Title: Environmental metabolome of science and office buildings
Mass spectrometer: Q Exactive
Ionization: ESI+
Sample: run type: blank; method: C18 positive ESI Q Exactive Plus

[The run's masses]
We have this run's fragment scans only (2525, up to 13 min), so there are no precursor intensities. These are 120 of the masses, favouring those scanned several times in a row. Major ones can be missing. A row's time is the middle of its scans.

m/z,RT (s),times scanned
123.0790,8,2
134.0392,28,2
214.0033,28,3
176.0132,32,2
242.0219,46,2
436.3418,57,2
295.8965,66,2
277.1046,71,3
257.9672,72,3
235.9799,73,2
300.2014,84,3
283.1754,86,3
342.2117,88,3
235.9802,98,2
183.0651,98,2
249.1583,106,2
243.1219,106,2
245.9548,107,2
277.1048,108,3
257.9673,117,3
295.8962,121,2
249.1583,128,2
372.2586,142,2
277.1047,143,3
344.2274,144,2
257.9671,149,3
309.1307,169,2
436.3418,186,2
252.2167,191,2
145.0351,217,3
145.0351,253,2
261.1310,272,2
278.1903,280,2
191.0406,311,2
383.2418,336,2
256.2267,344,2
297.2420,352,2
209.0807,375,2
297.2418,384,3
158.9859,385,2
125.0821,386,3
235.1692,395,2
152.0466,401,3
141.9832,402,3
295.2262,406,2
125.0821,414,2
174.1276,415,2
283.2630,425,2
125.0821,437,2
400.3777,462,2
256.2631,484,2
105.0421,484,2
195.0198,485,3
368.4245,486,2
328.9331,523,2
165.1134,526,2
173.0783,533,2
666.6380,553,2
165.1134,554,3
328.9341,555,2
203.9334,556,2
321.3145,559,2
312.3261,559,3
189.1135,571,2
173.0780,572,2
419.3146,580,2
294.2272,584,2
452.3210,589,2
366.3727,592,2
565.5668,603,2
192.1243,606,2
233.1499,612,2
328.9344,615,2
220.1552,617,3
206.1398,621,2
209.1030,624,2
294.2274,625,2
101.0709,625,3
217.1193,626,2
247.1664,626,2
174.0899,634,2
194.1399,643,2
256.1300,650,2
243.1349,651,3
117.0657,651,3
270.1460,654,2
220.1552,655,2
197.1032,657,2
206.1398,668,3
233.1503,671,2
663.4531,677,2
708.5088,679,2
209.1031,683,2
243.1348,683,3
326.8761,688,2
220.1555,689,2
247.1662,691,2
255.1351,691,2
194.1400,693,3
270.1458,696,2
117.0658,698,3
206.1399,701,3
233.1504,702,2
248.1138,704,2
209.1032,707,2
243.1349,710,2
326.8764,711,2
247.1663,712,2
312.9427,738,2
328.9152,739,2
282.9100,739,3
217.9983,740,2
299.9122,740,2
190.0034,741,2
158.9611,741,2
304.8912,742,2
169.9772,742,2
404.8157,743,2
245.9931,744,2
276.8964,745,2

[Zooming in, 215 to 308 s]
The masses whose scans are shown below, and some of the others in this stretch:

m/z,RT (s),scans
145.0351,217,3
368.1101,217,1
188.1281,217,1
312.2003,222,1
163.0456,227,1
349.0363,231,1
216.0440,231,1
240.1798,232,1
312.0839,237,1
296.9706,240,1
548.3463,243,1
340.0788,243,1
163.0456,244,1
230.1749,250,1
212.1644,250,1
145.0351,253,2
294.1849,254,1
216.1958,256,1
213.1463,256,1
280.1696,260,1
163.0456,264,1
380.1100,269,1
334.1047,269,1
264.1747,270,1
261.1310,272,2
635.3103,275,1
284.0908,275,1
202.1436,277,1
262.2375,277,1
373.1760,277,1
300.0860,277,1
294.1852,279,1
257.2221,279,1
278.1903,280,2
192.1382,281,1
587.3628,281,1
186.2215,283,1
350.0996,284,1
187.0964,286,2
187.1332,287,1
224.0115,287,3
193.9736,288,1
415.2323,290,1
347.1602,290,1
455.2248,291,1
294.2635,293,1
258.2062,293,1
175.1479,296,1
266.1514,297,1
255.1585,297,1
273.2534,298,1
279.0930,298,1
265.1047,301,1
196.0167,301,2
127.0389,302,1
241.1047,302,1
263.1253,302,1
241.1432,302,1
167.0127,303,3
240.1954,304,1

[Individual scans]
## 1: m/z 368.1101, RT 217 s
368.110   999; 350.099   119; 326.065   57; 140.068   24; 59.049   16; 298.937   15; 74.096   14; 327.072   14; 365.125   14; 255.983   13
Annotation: Ion formula probably C18H19NNaO6+. A better scan would help confirm this. Confidence 0.77.
Fragment ions:
368.110 = C18H19NNaO6+ (precursor)
350.099 = C18H17NNaO5+
327.072 = C15H14NNaO6+•
140.068 = C5H11NNaO2+
74.096 = C4H12N+
59.049 = C3H7O+

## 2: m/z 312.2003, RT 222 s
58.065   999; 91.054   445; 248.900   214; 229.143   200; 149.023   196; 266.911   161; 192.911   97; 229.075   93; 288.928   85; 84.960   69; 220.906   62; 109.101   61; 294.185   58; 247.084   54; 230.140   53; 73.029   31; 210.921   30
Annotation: Small ions: 109.101 C8H13+, 91.054 C7H7+, 58.065 C3H8N+.

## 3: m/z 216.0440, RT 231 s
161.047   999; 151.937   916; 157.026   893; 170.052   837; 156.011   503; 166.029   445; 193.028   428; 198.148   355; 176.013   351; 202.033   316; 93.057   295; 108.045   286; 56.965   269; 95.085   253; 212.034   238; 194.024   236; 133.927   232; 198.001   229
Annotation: Small ions: 108.045 C6H6NO+, 95.085 C7H11+.

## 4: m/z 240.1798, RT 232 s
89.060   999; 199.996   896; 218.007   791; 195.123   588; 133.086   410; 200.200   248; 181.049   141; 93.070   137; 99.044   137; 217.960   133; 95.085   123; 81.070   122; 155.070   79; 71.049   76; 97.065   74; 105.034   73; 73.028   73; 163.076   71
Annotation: Ion C10H26NO5+, likely [M+NH4]+ of C10H22O5; structure open. Some main peaks are unassigned, so the spectrum may be mixed.

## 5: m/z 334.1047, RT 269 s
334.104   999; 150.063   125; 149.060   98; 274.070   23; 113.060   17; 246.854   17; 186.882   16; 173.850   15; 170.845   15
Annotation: The ion is C18H17NNaO4+. Another ion of the same compound would help confirm this.

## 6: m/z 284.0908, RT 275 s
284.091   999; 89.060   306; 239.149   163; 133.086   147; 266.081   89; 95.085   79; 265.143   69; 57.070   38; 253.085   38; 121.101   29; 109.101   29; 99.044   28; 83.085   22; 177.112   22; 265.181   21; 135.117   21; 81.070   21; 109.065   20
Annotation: Losses from the precursor: H2O to 266.081. Small ions: 133.086 C6H13O3+, 121.101 C9H13+, 109.101 C8H13+, 109.065 C7H9O+, 99.044 C5H7O2+, 95.085 C7H11+, 89.060 C4H9O2+, 83.085 C6H11+, 81.070 C6H9+, 57.070 C4H9+.

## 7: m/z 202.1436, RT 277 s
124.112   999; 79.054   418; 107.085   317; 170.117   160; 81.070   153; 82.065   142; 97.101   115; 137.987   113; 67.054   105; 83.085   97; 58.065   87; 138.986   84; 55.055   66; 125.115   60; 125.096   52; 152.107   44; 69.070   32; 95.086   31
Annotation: Ion C10H20NO3+, likely [M+H]+ of C10H19NO3; structure open. Confidence 0.92.
Fragment ions:
170.117 = C9H16NO2+
152.107 = C9H14NO+
125.096 = C8H13O+
124.112 = C8H14N+
107.085 = C8H11+
97.101 = C7H13+
83.085 = C6H11+
82.065 = C5H8N+
81.070 = C6H9+
79.054 = C6H7+
67.054 = C5H7+
58.065 = C3H8N+
55.055 = C4H7+

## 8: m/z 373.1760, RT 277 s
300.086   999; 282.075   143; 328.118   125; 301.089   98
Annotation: Losses from the precursor: C2H7N to 328.118. Candidate ion formulas, none certain: C20H25N2O5+ 0.33.

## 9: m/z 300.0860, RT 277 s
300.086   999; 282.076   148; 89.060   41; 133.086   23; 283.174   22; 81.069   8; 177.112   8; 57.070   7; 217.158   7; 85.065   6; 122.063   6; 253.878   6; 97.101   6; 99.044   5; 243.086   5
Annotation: Ion formula probably C16H14NO5+. A better scan would help confirm this. Confidence 0.85.
Fragment ions:
300.086 = C16H14NO5+ (precursor)
282.076 = C16H12NO4+
81.069 = C6H9+

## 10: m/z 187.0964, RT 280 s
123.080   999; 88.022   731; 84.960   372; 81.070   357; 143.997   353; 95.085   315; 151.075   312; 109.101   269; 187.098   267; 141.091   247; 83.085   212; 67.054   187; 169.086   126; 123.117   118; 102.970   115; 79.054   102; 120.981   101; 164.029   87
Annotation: Ion C9H15O4+, likely [M+H]+ of C9H14O4; structure open. Confidence 0.89.
Fragment ions:
187.098 = C9H15O4+ (precursor)
169.086 = C9H13O3+
151.075 = C9H11O2+
141.091 = C8H13O2+
123.080 = C8H11O+
109.101 = C8H13+
95.085 = C7H11+
83.085 = C6H11+
81.070 = C6H9+
79.054 = C6H7+
67.054 = C5H7+

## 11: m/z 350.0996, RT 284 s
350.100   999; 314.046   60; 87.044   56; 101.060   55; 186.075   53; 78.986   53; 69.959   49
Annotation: Ion C18H17NNaO5+, likely [M+Na]+ of C18H17NO5; structure open. Another ion of the same compound would help confirm this. Confidence 0.81.
Fragment ions:
350.100 = C18H17NNaO5+ (precursor)
186.075 = C8H12NO4+
101.060 = C5H9O2+
87.044 = C4H7O2+

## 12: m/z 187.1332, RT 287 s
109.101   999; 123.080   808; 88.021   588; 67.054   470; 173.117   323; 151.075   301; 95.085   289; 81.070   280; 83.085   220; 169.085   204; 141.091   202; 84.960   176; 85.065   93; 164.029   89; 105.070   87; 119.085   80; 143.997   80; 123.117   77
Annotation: Ion C10H19O3+, likely [M+H]+ of C10H18O3; structure open. Confidence 0.95.
Fragment ions:
173.117 = C9H17O3+
141.091 = C8H13O2+
123.117 = C9H15+
123.080 = C8H11O+
119.085 = C9H11+
109.101 = C8H13+
105.070 = C8H9+
95.085 = C7H11+
85.065 = C5H9O+
83.085 = C6H11+
81.070 = C6H9+
67.054 = C5H7+

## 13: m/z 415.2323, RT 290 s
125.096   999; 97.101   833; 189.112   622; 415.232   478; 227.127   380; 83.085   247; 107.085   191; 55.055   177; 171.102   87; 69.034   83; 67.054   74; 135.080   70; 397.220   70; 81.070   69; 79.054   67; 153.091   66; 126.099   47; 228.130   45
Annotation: The ion is C21H35O8+. Confidence 0.94.
Fragment ions:
415.232 = C21H35O8+ (precursor)
227.127 = C12H19O4+
189.112 = C9H17O4+
171.102 = C9H15O3+
153.091 = C9H13O2+
135.080 = C9H11O+
125.096 = C8H13O+
107.085 = C8H11+
97.101 = C7H13+
83.085 = C6H11+
81.070 = C6H9+
79.054 = C6H7+
69.034 = C4H5O+
67.054 = C5H7+
55.055 = C4H7+

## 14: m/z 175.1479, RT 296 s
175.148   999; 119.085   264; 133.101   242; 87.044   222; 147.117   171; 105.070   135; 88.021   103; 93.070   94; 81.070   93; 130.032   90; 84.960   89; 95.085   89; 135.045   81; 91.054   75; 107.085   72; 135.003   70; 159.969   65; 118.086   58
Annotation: The ion is C13H19+. May be an in-source fragment. Confidence 1.00.
Fragment ions:
175.148 = C13H19+ (precursor)
147.117 = C11H15+
133.101 = C10H13+
119.085 = C9H11+
107.085 = C8H11+
105.070 = C8H9+
95.085 = C7H11+
93.070 = C7H9+
91.054 = C7H7+
81.070 = C6H9+

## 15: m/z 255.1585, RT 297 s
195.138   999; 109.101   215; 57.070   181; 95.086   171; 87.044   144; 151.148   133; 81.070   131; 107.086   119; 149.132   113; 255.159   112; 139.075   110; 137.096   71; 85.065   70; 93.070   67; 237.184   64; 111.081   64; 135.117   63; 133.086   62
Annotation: The ion is C14H23O4+. Confidence 0.99.
Fragment ions:
255.159 = C14H23O4+ (precursor)
195.138 = C12H19O2+
151.148 = C11H19+
149.132 = C11H17+
139.075 = C8H11O2+
137.096 = C9H13O+
135.117 = C10H15+
111.081 = C7H11O+
109.101 = C8H13+
107.086 = C8H11+
95.086 = C7H11+
93.070 = C7H9+
87.044 = C4H7O2+
85.065 = C5H9O+
81.070 = C6H9+
57.070 = C4H9+

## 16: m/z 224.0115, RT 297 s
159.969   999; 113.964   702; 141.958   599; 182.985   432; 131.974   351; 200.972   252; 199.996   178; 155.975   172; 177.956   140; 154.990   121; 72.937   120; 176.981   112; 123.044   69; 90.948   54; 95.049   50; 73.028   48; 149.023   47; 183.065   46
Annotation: Probably not a sample metabolite as such: iron adduct ion, FeC7H10N3O2+. Confidence 0.86.

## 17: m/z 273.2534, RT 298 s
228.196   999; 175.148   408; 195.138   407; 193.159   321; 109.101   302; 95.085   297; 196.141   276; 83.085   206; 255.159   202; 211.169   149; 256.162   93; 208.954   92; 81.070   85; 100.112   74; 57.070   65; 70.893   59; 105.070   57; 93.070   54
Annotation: Losses from the precursor: C2H7N to 228.196. Small ions: 109.101 C8H13+, 100.112 C6H14N+, 95.085 C7H11+, 83.085 C6H11+, 81.070 C6H9+, 57.070 C4H9+.

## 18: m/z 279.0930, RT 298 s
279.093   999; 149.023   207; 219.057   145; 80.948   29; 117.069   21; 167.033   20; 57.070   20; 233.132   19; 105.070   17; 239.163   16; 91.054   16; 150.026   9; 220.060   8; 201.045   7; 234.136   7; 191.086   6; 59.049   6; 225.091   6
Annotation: The ion is C18H16OP+.

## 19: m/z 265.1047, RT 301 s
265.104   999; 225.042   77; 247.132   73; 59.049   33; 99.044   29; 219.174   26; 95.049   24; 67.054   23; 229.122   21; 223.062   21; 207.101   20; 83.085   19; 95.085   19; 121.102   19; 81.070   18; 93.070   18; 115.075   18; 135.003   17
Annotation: Small ions: 115.075 C6H11O2+, 99.044 C5H7O2+, 95.085 C7H11+, 95.049 C6H7O+, 93.070 C7H9+, 83.085 C6H11+, 81.070 C6H9+, 67.054 C5H7+, 59.049 C3H7O+.

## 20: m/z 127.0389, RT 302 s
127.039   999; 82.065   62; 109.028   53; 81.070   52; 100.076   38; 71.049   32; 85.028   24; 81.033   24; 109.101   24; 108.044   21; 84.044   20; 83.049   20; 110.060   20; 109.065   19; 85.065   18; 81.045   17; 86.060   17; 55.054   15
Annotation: The ion is C6H7O3+.

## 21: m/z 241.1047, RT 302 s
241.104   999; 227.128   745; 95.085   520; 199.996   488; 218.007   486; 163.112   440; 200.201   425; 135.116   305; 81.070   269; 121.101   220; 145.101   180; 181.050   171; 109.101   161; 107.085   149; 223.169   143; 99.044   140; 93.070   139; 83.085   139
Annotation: Small ions: 135.116 C10H15+, 109.101 C8H13+, 99.044 C5H7O2+, 95.085 C7H11+, 83.085 C6H11+, 81.070 C6H9+.

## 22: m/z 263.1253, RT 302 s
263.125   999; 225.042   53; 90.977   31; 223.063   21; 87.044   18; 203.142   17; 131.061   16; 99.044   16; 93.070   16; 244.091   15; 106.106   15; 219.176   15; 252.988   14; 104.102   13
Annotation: The ion is C13H20NaO4+. Another ion of the same compound would help confirm this.

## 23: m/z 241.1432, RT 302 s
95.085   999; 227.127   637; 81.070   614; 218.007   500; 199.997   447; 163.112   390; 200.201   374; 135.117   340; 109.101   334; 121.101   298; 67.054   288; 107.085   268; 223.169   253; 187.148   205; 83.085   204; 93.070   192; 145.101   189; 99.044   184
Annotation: Ion C13H21O4+, likely [M+H]+ of C13H20O4; structure open. Confidence 0.91.
Fragment ions:
227.127 = C12H19O4+
163.112 = C11H15O+
145.101 = C11H13+
135.117 = C10H15+
121.101 = C9H13+
109.101 = C8H13+
107.085 = C8H11+
99.044 = C5H7O2+
95.085 = C7H11+
93.070 = C7H9+
83.085 = C6H11+
81.070 = C6H9+
67.054 = C5H7+

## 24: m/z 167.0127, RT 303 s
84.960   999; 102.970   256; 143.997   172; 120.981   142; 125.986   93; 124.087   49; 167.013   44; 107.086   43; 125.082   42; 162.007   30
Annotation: Likely inorganic or metal-containing ion. Confidence 0.80.

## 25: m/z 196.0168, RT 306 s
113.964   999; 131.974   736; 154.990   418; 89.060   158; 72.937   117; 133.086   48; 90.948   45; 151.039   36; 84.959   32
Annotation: Probably not a sample metabolite as such: iron adduct ion, FeC6H10N3O+. Confidence 0.73.

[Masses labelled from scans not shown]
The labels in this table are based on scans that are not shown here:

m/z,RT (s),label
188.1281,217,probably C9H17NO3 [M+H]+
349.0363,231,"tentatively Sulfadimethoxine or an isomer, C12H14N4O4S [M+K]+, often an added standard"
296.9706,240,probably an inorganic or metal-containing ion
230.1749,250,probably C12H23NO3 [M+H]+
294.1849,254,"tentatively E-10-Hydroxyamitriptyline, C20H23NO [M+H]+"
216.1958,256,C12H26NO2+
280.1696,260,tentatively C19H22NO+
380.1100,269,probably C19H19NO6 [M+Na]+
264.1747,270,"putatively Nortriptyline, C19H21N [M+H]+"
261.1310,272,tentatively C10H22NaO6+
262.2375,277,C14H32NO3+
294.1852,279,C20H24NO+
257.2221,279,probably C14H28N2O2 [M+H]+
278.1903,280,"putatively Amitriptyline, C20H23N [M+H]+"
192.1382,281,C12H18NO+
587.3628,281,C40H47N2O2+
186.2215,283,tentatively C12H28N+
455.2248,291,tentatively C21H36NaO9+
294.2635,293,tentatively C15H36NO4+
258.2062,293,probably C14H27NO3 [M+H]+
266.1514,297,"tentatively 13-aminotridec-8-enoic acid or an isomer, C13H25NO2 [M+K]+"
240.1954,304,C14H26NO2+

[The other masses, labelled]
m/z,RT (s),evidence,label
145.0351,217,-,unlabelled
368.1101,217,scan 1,tentatively C18H19NNaO6+
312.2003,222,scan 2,unlabelled
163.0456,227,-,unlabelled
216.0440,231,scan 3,unlabelled
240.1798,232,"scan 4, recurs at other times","probably C10H22O5 [M+NH4]+ (the spectrum may be mixed) (perhaps background, or a peak's tail)"
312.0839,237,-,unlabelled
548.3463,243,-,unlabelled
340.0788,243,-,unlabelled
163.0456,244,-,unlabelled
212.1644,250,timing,probably [M+H-H2O]+ of the molecule that gives 230.1749 (C12H23NO3)
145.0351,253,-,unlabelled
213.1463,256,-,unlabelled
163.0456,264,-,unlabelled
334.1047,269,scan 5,probably C18H17NNaO4+
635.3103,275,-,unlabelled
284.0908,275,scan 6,unlabelled
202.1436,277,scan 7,probably C10H19NO3 [M+H]+
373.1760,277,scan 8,unlabelled
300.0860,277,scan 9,tentatively C16H14NO5+
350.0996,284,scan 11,probably C18H17NO5 [M+Na]+
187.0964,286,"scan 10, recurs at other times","probably C9H14O4 [M+H]+ (perhaps background, or a peak's tail)"
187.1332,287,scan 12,probably C10H18O3 [M+H]+
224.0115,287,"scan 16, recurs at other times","probably an iron adduct ion (perhaps background, or a peak's tail)"
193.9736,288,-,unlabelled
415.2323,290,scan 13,C21H35O8+
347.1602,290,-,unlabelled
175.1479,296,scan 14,C13H19+
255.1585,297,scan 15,C14H23O4+
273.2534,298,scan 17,unlabelled
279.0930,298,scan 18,probably C18H16OP+
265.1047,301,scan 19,unlabelled
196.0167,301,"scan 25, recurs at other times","probably an iron adduct ion (perhaps background, or a peak's tail)"
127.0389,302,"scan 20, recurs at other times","probably C6H7O3+ (perhaps background, or a peak's tail)"
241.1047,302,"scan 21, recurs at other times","unlabelled (perhaps background, or a peak's tail)"
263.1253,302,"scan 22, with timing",probably [M+Na]+ of the molecule that gives 241.1432 (C13H20O4)
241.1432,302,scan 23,probably C13H20O4 [M+H]+
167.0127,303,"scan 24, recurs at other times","probably an inorganic or metal-containing ion (perhaps background, or a peak's tail)"

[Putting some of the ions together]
- At 250 s, 2 masses probably come from one molecule, C12H23NO3: 230.1749 [M+H]+ and 212.1644 [M+H-H2O]+.
- At 302 s, 2 masses probably come from one molecule, C13H20O4: 241.1432 [M+H]+ and 263.1253 [M+Na]+.